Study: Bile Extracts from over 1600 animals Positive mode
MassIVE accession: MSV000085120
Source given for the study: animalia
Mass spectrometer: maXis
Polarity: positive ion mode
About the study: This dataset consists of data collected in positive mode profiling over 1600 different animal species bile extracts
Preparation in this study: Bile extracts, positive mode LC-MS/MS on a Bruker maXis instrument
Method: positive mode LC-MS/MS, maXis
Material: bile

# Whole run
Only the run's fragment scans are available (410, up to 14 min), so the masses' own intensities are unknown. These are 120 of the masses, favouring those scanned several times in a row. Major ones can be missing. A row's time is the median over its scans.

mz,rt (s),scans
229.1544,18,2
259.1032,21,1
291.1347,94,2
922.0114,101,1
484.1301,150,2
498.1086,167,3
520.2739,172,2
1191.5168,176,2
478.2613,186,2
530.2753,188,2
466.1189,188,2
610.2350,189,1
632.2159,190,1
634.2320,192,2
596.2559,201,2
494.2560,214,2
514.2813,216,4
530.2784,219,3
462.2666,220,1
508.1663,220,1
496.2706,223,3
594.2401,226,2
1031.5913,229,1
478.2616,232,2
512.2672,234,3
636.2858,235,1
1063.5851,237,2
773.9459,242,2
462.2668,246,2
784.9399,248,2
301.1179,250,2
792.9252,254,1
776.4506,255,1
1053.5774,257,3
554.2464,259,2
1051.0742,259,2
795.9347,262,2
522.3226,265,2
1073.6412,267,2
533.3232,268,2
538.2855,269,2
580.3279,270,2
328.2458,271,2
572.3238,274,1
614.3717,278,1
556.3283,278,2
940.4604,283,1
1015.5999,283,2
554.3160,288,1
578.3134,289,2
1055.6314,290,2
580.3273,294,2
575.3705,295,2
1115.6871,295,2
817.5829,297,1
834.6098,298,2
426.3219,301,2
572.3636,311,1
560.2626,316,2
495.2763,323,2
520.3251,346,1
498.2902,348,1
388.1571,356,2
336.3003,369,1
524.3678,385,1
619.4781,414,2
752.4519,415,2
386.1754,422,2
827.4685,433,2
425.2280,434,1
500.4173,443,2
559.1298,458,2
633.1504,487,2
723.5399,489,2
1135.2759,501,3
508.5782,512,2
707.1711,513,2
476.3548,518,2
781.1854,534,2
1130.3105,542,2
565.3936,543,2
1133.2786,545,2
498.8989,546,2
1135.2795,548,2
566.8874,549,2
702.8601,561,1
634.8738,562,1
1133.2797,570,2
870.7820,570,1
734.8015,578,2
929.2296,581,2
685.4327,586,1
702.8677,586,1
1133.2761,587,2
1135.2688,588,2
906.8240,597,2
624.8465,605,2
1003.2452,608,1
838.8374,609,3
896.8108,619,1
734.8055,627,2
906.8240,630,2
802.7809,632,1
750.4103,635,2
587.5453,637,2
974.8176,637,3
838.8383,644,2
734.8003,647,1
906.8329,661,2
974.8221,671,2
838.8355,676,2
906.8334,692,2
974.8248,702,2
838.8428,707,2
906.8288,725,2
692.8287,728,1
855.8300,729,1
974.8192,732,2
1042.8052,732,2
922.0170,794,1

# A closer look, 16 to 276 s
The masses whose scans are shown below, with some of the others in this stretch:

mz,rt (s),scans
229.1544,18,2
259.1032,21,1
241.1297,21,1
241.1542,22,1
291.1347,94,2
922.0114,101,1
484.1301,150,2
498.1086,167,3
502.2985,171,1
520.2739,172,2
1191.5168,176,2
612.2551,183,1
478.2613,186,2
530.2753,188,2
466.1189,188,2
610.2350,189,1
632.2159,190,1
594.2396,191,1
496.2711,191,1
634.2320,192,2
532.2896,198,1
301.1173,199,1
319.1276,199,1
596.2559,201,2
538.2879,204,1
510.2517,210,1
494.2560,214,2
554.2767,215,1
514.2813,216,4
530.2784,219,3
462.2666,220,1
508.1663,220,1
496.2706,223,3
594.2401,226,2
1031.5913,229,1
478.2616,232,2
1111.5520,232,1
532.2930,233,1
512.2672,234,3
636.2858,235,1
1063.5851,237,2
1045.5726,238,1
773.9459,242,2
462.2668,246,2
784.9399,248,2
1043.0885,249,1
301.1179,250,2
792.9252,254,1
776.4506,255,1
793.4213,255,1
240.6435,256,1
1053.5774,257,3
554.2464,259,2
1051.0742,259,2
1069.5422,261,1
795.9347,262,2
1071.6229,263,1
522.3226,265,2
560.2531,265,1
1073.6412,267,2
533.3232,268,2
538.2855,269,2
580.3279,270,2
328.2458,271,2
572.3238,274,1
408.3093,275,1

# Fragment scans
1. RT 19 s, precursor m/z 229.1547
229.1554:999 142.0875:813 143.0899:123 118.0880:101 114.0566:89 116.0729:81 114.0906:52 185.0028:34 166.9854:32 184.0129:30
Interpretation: Tentatively Tmap, CC(C(=O)N1CCCC1C(=O)[O-])[N+](C)(C)C (C11H20N2O3, [M+H]+). This scan alone may not settle the call. (p = 0.67).
Assigned peaks:
  229.1554: C11H21N2O3+ precursor
  142.0875: C7H12NO2+ (loss of C4H9NO)
  114.0906: C6H12NO+
Candidates for C11H20N2O3 [M+H]+, with the chance of each:
  Tmap, CC(C(=O)N1CCCC1C(=O)[O-])[N+](C)(C)C: 0.67
  none of these: 0.33

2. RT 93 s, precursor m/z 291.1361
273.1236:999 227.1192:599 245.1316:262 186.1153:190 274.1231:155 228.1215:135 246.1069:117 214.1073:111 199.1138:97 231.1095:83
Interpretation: Ion C15H19N2O4+, likely [M+H]+ of C15H18N2O4; structure open. (p = 0.89).
Assigned peaks:
  273.1236: C15H17N2O3+ (loss of H2O)
  227.1192: C14H15N2O+ (loss of CH2O2 + H2O)
  214.1073: C10H16NO4+ (loss of C5H3N)
  199.1138: C14H15O+ (loss of CH4N2O3)

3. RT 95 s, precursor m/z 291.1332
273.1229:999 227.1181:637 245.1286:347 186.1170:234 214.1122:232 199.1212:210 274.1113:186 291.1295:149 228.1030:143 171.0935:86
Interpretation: Ion C15H19N2O4+, likely [M+H]+ of C15H18N2O4; structure open. (p = 0.82).
Assigned peaks:
  273.1229: C15H17N2O3+ (loss of H2O)
  245.1286: C14H17N2O2+ (loss of CH2O2)
  228.1030: C14H14NO2+ (loss of CH5NO2)
  227.1181: C14H15N2O+ (loss of CH2O2 + H2O)

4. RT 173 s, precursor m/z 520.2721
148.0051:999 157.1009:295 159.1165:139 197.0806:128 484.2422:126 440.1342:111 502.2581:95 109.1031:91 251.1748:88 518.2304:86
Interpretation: Best ion formula, uncertain: C26H43NNaO6S+. (p = 0.55).
Assigned peaks:
  502.2581: C26H41NNaO5S+ (loss of H2O)
  197.0806: C10H13O4+
  159.1165: C12H15+
  157.1009: C12H13+

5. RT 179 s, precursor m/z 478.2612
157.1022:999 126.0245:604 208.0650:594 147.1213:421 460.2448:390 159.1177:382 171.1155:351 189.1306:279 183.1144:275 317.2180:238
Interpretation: Ion C26H40NO5S+, likely [M+H-2H2O]+ of C26H43NO7S; structure open. (p = 0.82).
Assigned peaks:
  208.0650: C7H14NO4S+
  189.1306: C10H21OS+
  159.1177: C12H15+
  157.1022: C12H13+
  147.1213: C8H19S+

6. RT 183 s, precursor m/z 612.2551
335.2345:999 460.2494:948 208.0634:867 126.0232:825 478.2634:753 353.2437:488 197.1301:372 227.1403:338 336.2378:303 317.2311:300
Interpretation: Best ion formula, uncertain: C26H46NO11S2+. This ion alone may not settle the call. (p = 0.56).
Assigned peaks:
  335.2345: C24H31O+
  208.0634: C7H14NO4S+
  126.0232: C2H8NO3S+

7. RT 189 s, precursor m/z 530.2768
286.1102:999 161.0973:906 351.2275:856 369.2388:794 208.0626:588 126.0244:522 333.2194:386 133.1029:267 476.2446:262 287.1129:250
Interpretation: Ion C26H44NO8S+, likely [M+H]+ of C26H43NO8S; structure open. (p = 0.88).
Assigned peaks:
  333.2194: C24H29O+
  161.0973: C11H13O+

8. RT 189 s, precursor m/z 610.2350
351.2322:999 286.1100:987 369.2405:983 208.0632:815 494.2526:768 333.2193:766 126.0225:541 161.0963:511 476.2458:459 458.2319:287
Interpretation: The ion is C26H44NO11S2+. (p = 0.90).
Assigned peaks:
  369.2405: C24H33O3+
  351.2322: C24H31O2+
  333.2193: C24H29O+
  208.0632: C7H14NO4S+
  161.0963: C11H13O+
  126.0225: C2H8NO3S+

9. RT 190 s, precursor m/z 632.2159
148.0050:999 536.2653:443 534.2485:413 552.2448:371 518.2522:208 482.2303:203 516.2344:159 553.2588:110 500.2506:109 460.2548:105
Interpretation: Best ion formula, uncertain: C26H43NNaO11S2+. (p = 0.87). Class: Steroids and steroid derivatives. This ion alone may not settle the call.
Assigned peaks:
  553.2588: C26H42NaO11+ (loss of HNS2)
  536.2653: C26H43NNaO7S+ (loss of O4S)
  534.2485: C26H41NNaO7S+ (loss of H2O4S)
  148.0050: C2H7NNaO3S+

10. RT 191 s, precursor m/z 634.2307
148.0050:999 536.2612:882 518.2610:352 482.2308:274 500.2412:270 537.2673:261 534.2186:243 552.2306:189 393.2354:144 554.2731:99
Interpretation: Ion C26H45NNaO11S2+, likely [M+Na]+ of C26H45NO11S2; structure open. (p = 0.94).
Assigned peaks:
  554.2731: C26H45NNaO8S+ (loss of SO3)
Candidates for C26H45NO11S2 [M+Na]+, with the chance of each:
  CC(CCC(=O)NCCS(=O)(=O)O)C1C(O)CC2C3C(O)CC4CC(OS(=O)(=O)O)CCC4(C)C3CC(O)C21C (in silico): 0.08
  CC(CCC(=O)NCCS(=O)(=O)O)C1CCC2C3C(O)C(O)C4CC(OS(=O)(=O)O)CCC4(C)C3CC(O)C12C (in silico): 0.04
  CC12CCC(OS(=O)(=O)O)CC1CC(O)C1C2CC(O)C2(C)C(C(CO)CCC(=O)NCCS(=O)(=O)O)CCC12 (in silico): 0.03
  none of these: 0.85

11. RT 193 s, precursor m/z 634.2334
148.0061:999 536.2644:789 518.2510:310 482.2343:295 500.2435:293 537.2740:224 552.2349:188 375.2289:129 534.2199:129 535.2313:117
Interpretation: Best ion formula, uncertain: C26H45NNaO11S2+. (p = 0.80).
Assigned peaks:
  552.2349: C24H42NO9S2+ (loss of C2H3NaO2)
  537.2740: C25H45O10S+ (loss of CNNaOS)
  536.2644: C26H43NNaO7S+ (loss of H2O4S)
  148.0061: C4H6NO3S+

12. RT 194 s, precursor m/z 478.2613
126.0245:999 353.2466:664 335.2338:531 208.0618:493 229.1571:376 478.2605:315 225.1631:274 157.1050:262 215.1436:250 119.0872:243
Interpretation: The ion is C26H40NO5S+. Possibly formed in the source. (p = 0.94).
Assigned peaks:
  478.2605: C26H40NO5S+ precursor
  353.2466: C24H33O2+
  229.1571: C16H21O+
  225.1631: C17H21+
  215.1436: C15H19O+
  208.0618: C10H10NO4+
  157.1050: C9H17S+

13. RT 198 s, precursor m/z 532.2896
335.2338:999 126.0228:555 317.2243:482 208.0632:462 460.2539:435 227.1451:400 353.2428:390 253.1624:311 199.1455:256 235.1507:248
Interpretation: Ion C26H46NO8S+, likely [M+H]+ of C26H45NO8S; structure open. (p = 0.94).
Assigned peaks:
  460.2539: C26H38NO4S+
  317.2243: C24H29+
  253.1624: C15H25OS+
  235.1507: C15H23S+
  208.0632: C7H14NO4S+
  126.0228: C2H8NO3S+

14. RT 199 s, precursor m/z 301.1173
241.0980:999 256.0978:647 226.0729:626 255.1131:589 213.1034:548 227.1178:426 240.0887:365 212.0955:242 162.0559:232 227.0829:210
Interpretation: Ion C16H17N2O4+, likely [M+H]+ of C16H16N2O4; structure open. (p = 0.75).
Assigned peaks:
  256.0978: C15H14NO3+ (loss of CH3NO)
  255.1131: C15H15N2O2+ (loss of CH2O2)
  241.0980: C14H13N2O2+ (loss of C2H4O2)
  227.1178: C14H15N2O+ (loss of C2H2O3)
  227.0829: C13H11N2O2+ (loss of C3H6O2)
  213.1034: C13H13N2O+ (loss of C3H4O3)
  162.0559: C9H8NO2+

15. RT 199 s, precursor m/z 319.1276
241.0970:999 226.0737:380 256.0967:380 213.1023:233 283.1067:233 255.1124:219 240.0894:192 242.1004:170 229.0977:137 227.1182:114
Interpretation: Ion C16H19N2O5+, likely [M+H]+ of C16H18N2O5; structure open. (p = 0.94).
Assigned peaks:
  283.1067: C16H15N2O3+ (loss of 2 H2O)
  256.0967: C15H14NO3+ (loss of CH5NO2)
  255.1124: C15H15N2O2+ (loss of CH2O2 + H2O)
  241.0970: C14H13N2O2+ (loss of C2H6O3)
  229.0977: C13H13N2O2+ (loss of C3H6O3)
  227.1182: C14H15N2O+ (loss of C2H4O4)
  213.1023: C13H13N2O+
Candidates for C16H18N2O5 [M+H]+, with the chance of each:
  C=CC1=C(C)C(O)(C=C2NC(=O)C(CCC(=O)O)=C2C)NC1=O: 0.10
  C=CC1=C(C)C(=O)NC1(O)C=C1NC(=O)C(CCC(=O)O)=C1C: 0.08
  C=CC1=C(C)C(=O)NC1=CC1(O)NC(=O)C(CCC(=O)O)=C1C: 0.05
  none of these: 0.77

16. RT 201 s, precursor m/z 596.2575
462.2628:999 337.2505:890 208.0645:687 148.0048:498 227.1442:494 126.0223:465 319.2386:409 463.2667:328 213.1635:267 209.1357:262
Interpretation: [M+H]+ of C26H45NO10S2; a weak lead is 3-Sulfocholyltaurine, CC(CCC(=O)NCCS(=O)(=O)O)C1CCC2C3C(O)CC4CC(OS(=O)(=O)O)CCC4(C)C3CC(O)C12C or something close to it. (p = 0.52). Class: Steroids and steroid derivatives.
Assigned peaks:
  337.2505: C24H33O+
  227.1442: C16H19O+
  213.1635: C16H21+
  209.1357: C13H21S+
  208.0645: C7H14NO4S+
  126.0223: C2H8NO3S+
Candidates for C26H45NO10S2 [M+H]+, with the chance of each:
  3-Sulfocholyltaurine, CC(CCC(=O)NCCS(=O)(=O)O)C1CCC2C3C(O)CC4CC(OS(=O)(=O)O)CCC4(C)C3CC(O)C12C: 0.40
  CC(CCC(=O)NCCS(=O)(=O)O)C1CCC2C3C(OS(=O)(=O)O)CC4CC(O)CCC4(C)C3CC(O)C12C: 0.13
  CC(CCC(=O)NCCS(=O)(=O)O)C1CCC2C3C(OS(=O)(=O)O)C(O)C4CC(O)CCC4(C)C3CCC12C: 0.06
  none of these: 0.41

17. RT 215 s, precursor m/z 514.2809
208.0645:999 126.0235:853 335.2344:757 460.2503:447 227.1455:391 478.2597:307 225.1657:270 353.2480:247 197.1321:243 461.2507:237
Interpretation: Tentatively 7-oxo-taurodeoxycholate, CC(CCC(=O)NCCS(=O)(=O)O)C1CCC2C3C(=O)CC4CC(O)CCC4(C)C3CC(O)C12C (C26H43NO7S, [M+H]+). (p = 0.51).
Assigned peaks:
  478.2597: C26H40NO5S+ (loss of 2 H2O)
  460.2503: C26H38NO4S+ (loss of 3 H2O)
  353.2480: C24H33O2+
  335.2344: C24H31O+
  227.1455: C13H23OS+
  208.0645: C7H14NO4S+
  197.1321: C15H17+
  126.0235: C2H8NO3S+
Candidates for C26H43NO7S [M+H]+, with the chance of each:
  7-oxo-taurodeoxycholate, CC(CCC(=O)NCCS(=O)(=O)O)C1CCC2C3C(=O)CC4CC(O)CCC4(C)C3CC(O)C12C: 0.51
  none of these: 0.49

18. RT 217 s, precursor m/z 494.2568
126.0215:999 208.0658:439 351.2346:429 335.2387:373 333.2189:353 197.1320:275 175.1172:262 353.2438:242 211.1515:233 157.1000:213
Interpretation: Best ion formula, uncertain: C26H40NO6S+. (p = 0.83). Class: Steroids and steroid derivatives.
Assigned peaks:
  333.2189: C24H29O+
  211.1515: C13H23S+
  208.0658: C7H14NO4S+
  197.1320: C15H17+
  157.1000: C12H13+
  126.0215: C2H8NO3S+

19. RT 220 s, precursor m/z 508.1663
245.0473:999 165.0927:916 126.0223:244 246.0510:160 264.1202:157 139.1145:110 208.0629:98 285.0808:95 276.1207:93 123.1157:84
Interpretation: Ion C21H34NO9S2+, likely [M+H]+ of C21H33NO9S2; structure open. This scan alone may not settle the call. (p = 0.80).
Assigned peaks:
  208.0629: C7H14NO4S+
  165.0927: C10H13O2+
  126.0223: C2H8NO3S+
  123.1157: C9H15+
Candidates for C21H33NO9S2 [M+H]+, with the chance of each:
  Cc1c(C)c2c(c(C)c1OS(=O)(=O)O)CCC(C)(CCCC(C)C(=O)NCCS(=O)(=O)O)O2 (in silico): 0.12
  none of these: 0.88

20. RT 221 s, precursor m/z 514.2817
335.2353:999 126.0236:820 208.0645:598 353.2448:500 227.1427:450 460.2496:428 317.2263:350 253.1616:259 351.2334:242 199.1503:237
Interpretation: Ion C26H44NO7S+, likely [M+H]+ of C26H43NO7S; structure open. (p = 0.77).
Assigned peaks:
  353.2448: C24H33O2+
  335.2353: C24H31O+
  317.2263: C24H29+
  253.1616: C15H25OS+
  227.1427: C16H19O+
  208.0645: C7H14NO4S+
  199.1503: C12H23S+
Candidates for C26H43NO7S [M+H]+, with the chance of each:
  7-oxo-taurodeoxycholate, CC(CCC(=O)NCCS(=O)(=O)O)C1CCC2C3C(=O)CC4CC(O)CCC4(C)C3CC(O)C12C: 0.11
  CC(CCC(=O)NCCS(=O)(=O)O)C1CCC2C3C(=O)C(O)C4CC(O)CCC4(C)C3CCC12C (in silico): 0.06
  none of these: 0.83

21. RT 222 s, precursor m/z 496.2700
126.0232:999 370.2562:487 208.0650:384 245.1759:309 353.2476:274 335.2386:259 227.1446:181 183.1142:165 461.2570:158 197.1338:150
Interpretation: The ion is C26H42NO6S+. (p = 0.94).
Assigned peaks:
  353.2476: C24H33O2+
  245.1759: C13H25O4+
  227.1446: C16H19O+
  208.0650: C7H14NO4S+
  197.1338: C15H17+
  126.0232: C2H8NO3S+
Candidates, with the chance of each:
  CC(CCC(=O)NCCS(=O)(=O)O)C1CCC2C3=CCC4CC(O)CCC4(C)C3CC(=O)C21C as [M+H]+ (in silico): 0.07
  CC(CCC(=O)NCCS(=O)(=O)O)C1CCC2C3C(=O)C(O)C4CC(O)CCC4(C)C3CCC12C as [M+H-H2O]+ (in silico): 0.03
  none of these: 0.90

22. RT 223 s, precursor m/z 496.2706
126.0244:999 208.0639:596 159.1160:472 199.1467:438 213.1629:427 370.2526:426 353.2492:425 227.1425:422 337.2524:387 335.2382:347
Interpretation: The ion is C26H42NO6S+. (p = 0.93).
Assigned peaks:
  337.2524: C24H33O+
  227.1425: C16H19O+
  213.1629: C16H21+
  208.0639: C7H14NO4S+
  199.1467: C15H19+
  159.1160: C12H15+

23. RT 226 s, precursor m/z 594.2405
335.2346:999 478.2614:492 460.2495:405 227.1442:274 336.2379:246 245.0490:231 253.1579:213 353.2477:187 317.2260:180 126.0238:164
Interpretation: Ion C26H44NO10S2+, likely [M+H]+ of C26H43NO10S2; structure open. (p = 0.82).
Assigned peaks:
  353.2477: C24H33O2+
  335.2346: C24H31O+
  317.2260: C24H29+
  253.1579: C18H21O+
  227.1442: C16H19O+

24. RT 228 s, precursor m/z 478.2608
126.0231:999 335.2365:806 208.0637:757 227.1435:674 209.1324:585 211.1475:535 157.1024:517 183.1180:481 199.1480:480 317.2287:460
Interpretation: The ion is C26H40NO5S+. (p = 1.00).
Assigned peaks:
  335.2365: C24H31O+
  227.1435: C16H19O+
  211.1475: C16H19+
  209.1324: C16H17+
  208.0637: C7H14NO4S+
  199.1480: C15H19+
  183.1180: C14H15+
  157.1024: C12H13+
  126.0231: C2H8NO3S+

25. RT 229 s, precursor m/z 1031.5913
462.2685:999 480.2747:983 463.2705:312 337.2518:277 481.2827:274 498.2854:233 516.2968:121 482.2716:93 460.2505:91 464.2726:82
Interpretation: The ion is C52H91N2O14S2+. (p = 1.00)

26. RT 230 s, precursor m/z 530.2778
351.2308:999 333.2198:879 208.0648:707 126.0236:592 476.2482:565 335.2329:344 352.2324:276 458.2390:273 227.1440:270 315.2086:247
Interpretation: The ion is C26H44NO8S+. (p = 0.96).
Assigned peaks:
  476.2482: C26H38NO5S+ (loss of 3 H2O)
  458.2390: C26H36NO4S+
  351.2308: C24H31O2+
  333.2198: C24H29O+
  315.2086: C24H27+
  227.1440: C16H19O+
  208.0648: C7H14NO4S+
Candidates for C26H43NO8S [M+H]+, with the chance of each:
  CC(C=CC(=O)NCCS(=O)(=O)O)C1CCC2C3C(O)C(O)C4CC(O)CCC4(C)C3CC(O)C12C: 0.12
  CC(CCC(=O)NCCS(=O)(=O)O)C1CCC2C3C(OO)C=C4CC(O)CCC4(C)C3CC(O)C12C (in silico): 0.03
  none of these: 0.85

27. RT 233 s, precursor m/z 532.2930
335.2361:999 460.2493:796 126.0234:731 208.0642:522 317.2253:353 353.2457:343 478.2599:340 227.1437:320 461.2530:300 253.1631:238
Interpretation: Ion C26H46NO8S+, likely [M+H]+ of C26H45NO8S; structure open. (p = 0.96).
Assigned peaks:
  353.2457: C24H33O2+
  335.2361: C24H31O+
  317.2253: C24H29+
  227.1437: C16H19O+
  208.0642: C7H14NO4S+
  126.0234: C2H8NO3S+
Candidates for C26H45NO8S [M+H]+, with the chance of each:
  CC(CCC(=O)NCCS(=O)(=O)O)C1CCC2(O)C3C(O)CC4CC(O)CC(O)C4(C)C3CCC12C: 0.04
  CC(CCC(=O)NCCS(=O)(=O)O)C1CCC2C3C(O)C(O)C4CC(O)CCC4(C)C3CC(O)C12C (in silico): 0.03
  CC(CCC(=O)NCCS(=O)(=O)O)C1CCC2C3C(O)CC4CC(O)CC(O)C4(C)C3CC(O)C12C (in silico): 0.03
  none of these: 0.90

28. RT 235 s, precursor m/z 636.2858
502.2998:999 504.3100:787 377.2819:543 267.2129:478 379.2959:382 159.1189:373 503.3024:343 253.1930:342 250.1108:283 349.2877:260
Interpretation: Formula: undetermined. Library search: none.

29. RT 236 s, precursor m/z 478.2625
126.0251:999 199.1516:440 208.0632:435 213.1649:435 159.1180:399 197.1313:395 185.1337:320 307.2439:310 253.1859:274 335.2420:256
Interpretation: Best ion formula, uncertain: C26H40NO5S+. (p = 0.58).
Assigned peaks:
  335.2420: C21H35OS+
  213.1649: C16H21+
  208.0632: C7H14NO4S+
  199.1516: C12H23S+
  197.1313: C15H17+
  185.1337: C14H17+
  159.1180: C12H15+

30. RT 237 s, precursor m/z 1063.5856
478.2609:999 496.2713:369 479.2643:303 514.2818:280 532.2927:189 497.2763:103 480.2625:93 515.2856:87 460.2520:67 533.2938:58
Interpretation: Ion C52H91N2O16S2+, likely [2M+H]+ of C26H45NO8S; structure open. This ion alone may not settle the call. (p = 0.83)

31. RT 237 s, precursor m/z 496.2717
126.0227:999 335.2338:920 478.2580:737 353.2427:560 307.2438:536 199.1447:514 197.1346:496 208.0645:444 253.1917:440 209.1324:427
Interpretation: Likely CC(CCC(=O)NCCS(=O)(=O)O)C1CCC2C3C(O)CC4CC(=O)CCC4(C)C3CC(O)C12C or a close isomer (C26H43NO7S, [M+H-H2O]+). (p = 0.81).
Assigned peaks:
  209.1324: C16H17+
  208.0645: C7H14NO4S+
  197.1346: C12H21S+
  126.0227: C2H8NO3S+
Candidates, with the chance of each:
  CC(CCC(=O)NCCS(=O)(=O)O)C1CCC2C3C(O)CC4CC(=O)CCC4(C)C3CC(O)C12C as [M+H-H2O]+: 0.19
  CC(CCC(=O)NCCS(=O)(=O)O)C1CCC2C3CCC4CC(=O)CCC4(C)C3=CC(O)C12C as [M+H]+ (in silico): 0.11
  none of these: 0.70

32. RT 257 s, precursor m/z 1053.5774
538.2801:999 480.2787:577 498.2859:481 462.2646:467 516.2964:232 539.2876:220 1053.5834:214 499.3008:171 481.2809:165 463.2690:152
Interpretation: The ion is C52H90N2NaO14S2+. (p = 1.00)

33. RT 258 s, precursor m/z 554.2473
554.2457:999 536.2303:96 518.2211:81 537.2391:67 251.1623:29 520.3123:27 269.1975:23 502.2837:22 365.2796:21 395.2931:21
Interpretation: Best ion formula, uncertain: C29H36N3O8+. This scan alone may not settle the call.

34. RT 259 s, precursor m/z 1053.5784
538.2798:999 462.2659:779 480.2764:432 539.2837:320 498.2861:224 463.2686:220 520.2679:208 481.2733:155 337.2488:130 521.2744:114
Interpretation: The ion is C52H90N2NaO14S2+.

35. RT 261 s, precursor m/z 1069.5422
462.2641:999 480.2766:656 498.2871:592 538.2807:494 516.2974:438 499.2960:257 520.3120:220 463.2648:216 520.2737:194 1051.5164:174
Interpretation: The ion is C52H90KN2O14S2+. This ion alone may not settle the call. (p = 0.93)

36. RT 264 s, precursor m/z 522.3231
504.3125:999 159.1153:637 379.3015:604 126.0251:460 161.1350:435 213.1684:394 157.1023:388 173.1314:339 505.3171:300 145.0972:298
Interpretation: Best ion formula, uncertain: C29H48NO5S+. (p = 0.69). Class: Steroids and steroid derivatives.
Assigned peaks:
  504.3125: C29H46NO4S+ (loss of H2O)
  213.1684: C13H25S+
  173.1314: C13H17+
  161.1350: C9H21S+
  157.1023: C12H13+

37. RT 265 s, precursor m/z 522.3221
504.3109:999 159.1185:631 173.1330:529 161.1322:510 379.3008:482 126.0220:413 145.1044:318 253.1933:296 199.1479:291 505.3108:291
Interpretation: Ion C29H48NO5S+, likely [M+H-2H2O]+ of C29H51NO7S; structure open. This scan alone may not settle the call. (p = 0.73).
Assigned peaks:
  504.3109: C29H46NO4S+ (loss of H2O)
  253.1933: C19H25+
  199.1479: C15H19+
  173.1330: C13H17+
  161.1322: C12H17+
  145.1044: C8H17S+
  126.0220: C2H8NO3S+

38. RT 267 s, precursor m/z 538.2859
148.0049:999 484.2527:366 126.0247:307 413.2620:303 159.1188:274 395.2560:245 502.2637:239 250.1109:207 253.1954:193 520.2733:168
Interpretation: Losses from the precursor: 2 H2O to 502.2637, 3 H2O to 484.2527. Formula: undetermined. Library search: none.

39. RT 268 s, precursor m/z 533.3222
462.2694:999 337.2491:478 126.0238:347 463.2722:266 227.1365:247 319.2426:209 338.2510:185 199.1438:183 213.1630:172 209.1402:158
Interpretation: [M+NH4]+ of C26H45NO7S: Taurocholic acid, CC(CCC(=O)NCCS(=O)(=O)O)C1CCC2C3C(O)CC4CC(O)CCC4(C)C3CC(O)C12C, or an isomer much like it. (p = 0.97).
Assigned peaks:
  462.2694: C26H40NO4S+
  337.2491: C19H33N2O3+
  213.1630: C16H21+
  209.1402: C9H21O5+
  199.1438: C10H19N2O2+
Candidates for C26H45NO7S [M+NH4]+, with the chance of each:
  Taurocholic acid, CC(CCC(=O)NCCS(=O)(=O)O)C1CCC2C3C(O)CC4CC(O)CCC4(C)C3CC(O)C12C: 0.48
  CC(CCC(=O)NCCS(=O)(=O)O)C1CCC2C3(O)CCC4CC(O)CCC4(C)C3CC(O)C12C: 0.12
  CC(CCC(=O)NCCS(=O)(=O)O)C1CCC2C3CC(O)C4CC(O)CCC4(C)C3CC(O)C12C: 0.03
  none of these: 0.37

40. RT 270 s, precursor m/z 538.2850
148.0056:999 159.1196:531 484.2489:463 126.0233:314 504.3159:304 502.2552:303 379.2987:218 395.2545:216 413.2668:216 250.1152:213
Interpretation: Likely Taurocholic acid, CC(CCC(=O)NCCS(=O)(=O)O)C1CCC2C3C(O)CC4CC(O)CCC4(C)C3CC(O)C12C or a close isomer (C26H45NO7S, [M+Na]+). (p = 0.86). Class: Steroids and steroid derivatives. This scan alone may not settle the call.
Assigned peaks:
  159.1196: C9H19S+
  148.0056: C4H6NO3S+
  126.0233: C2H8NO3S+
Candidates for C26H45NO7S [M+Na]+, with the chance of each:
  Taurocholic acid, CC(CCC(=O)NCCS(=O)(=O)O)C1CCC2C3C(O)CC4CC(O)CCC4(C)C3CC(O)C12C: 0.27
  CC(CCC(=O)NCCS(=O)(=O)O)C1CCC2C3(O)CCC4CC(O)CCC4(C)C3CC(O)C12C: 0.06
  CC(CCC(=O)NCCS(=O)(=O)O)C1CCC2C3CC(O)C4CC(O)CCC4(C)C3CC(O)C12C: 0.05
  CC(CCC(=O)NCCS(=O)(=O)O)C1CCC2C3C(O)CC4CC(O)CCC4(C)C3(O)CCC12C: 0.04
  none of these: 0.58

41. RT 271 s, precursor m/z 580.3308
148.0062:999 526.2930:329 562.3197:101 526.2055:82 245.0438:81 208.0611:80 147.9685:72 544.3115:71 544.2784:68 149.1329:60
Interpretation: Best ion formula, uncertain: C29H51NNaO7S+. This scan alone may not settle the call. (p = 0.82).
Assigned peaks:
  562.3197: C29H49NNaO6S+ (loss of H2O)
  208.0611: C10H10NO4+
  149.1329: C11H17+
  148.0062: C4H6NO3S+
  147.9685: CH3NNaO4S+

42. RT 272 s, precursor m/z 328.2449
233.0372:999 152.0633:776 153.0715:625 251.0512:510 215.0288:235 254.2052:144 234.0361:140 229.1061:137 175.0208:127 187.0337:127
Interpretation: Best ion formula, uncertain: C18H34NO4+. This scan alone may not settle the call.

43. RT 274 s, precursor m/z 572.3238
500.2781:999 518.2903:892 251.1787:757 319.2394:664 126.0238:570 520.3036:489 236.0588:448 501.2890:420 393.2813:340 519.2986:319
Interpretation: Level 3: related to the [M+H]+ ion of a known compound, CC(CCC(O)C(C)C(=O)NCCS(=O)(=O)O)C1CCC2C3C(O)CC4CC(O)CCC4(C)C3CC(O)C12C, with -H2 (-2.0157 Da). So [M+H]+ of C29H49NO8S. Likely change: two fewer hydrogens (one more ring or double bond). The link is tentative.
Assigned peaks:
  519.2986: C26H47O8S+ (loss of C3H3N)
  501.2890: C26H45O7S+ (loss of C3H5NO)
  251.1787: C19H23+
  236.0588: C8H14NO5S+

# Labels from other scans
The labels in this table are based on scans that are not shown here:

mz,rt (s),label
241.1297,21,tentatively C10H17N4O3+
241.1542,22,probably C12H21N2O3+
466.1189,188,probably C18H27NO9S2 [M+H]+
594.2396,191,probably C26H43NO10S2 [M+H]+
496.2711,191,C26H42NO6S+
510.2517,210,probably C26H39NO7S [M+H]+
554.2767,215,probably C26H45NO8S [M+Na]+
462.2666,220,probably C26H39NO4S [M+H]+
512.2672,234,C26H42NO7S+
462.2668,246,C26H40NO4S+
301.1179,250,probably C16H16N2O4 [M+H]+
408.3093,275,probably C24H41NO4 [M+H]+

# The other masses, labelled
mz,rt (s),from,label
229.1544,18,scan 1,"tentatively Tmap, C11H20N2O3 [M+H]+"
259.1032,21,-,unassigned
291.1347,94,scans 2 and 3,probably C15H18N2O4 [M+H]+
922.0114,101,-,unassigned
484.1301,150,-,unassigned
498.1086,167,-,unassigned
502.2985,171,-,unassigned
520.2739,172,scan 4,tentatively C26H43NNaO6S+
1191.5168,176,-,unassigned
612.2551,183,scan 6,tentatively C26H46NO11S2+
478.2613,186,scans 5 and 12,probably C26H43NO7S [M+H-2H2O]+
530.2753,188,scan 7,probably C26H43NO8S [M+H]+
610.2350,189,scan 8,C26H44NO11S2+
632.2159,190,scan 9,tentatively C26H43NNaO11S2+
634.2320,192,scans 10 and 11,probably C26H45NO11S2 [M+Na]+
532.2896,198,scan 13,probably C26H45NO8S [M+H]+
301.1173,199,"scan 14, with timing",probably [M+H-H2O]+ of the molecule that gives 319.1276 (C16H18N2O5)
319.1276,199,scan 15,probably C16H18N2O5 [M+H]+
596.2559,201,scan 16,"tentatively 3-Sulfocholyltaurine or an isomer, C26H45NO10S2 [M+H]+"
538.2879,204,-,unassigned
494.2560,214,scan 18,tentatively C26H40NO6S+
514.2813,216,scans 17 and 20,"tentatively 7-oxo-taurodeoxycholate, C26H43NO7S [M+H]+"
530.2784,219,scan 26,C26H44NO8S+
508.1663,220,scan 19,probably C21H33NO9S2 [M+H]+
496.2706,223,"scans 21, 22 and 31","likely CC(CCC(=O)NCCS(=O)(=O)O)C1CCC2C3C(O)CC4CC(=O)CCC4(C)C3CC(O)C12C or an isomer, C26H43NO7S [M+H-H2O]+"
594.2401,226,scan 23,probably C26H43NO10S2 [M+H]+
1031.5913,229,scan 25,C52H91N2O14S2+
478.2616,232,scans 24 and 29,C26H40NO5S+
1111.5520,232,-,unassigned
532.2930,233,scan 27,probably C26H45NO8S [M+H]+
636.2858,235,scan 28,unassigned
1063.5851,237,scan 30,probably C26H45NO8S [2M+H]+
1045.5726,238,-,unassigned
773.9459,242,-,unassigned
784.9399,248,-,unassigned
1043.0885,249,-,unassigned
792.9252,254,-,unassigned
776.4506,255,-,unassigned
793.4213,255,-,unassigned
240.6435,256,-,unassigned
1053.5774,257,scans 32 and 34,C52H90N2NaO14S2+
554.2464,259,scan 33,tentatively C29H36N3O8+
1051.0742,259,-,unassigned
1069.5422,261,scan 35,probably C52H90KN2O14S2+
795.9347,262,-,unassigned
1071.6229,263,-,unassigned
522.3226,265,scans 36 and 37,probably C29H51NO7S [M+H-2H2O]+
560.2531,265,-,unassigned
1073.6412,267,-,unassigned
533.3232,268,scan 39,"Taurocholic acid or an isomer, C26H45NO7S [M+NH4]+"
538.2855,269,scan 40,"likely Taurocholic acid or an isomer, C26H45NO7S [M+Na]+"
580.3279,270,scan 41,tentatively C29H51NNaO7S+
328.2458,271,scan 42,tentatively C18H34NO4+
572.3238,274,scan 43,probably C29H49NO8S [M+H]+

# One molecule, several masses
- At 199 s, 2 masses probably come from one molecule, C16H18N2O5: 319.1276 [M+H]+ and 301.1173 [M+H-H2O]+.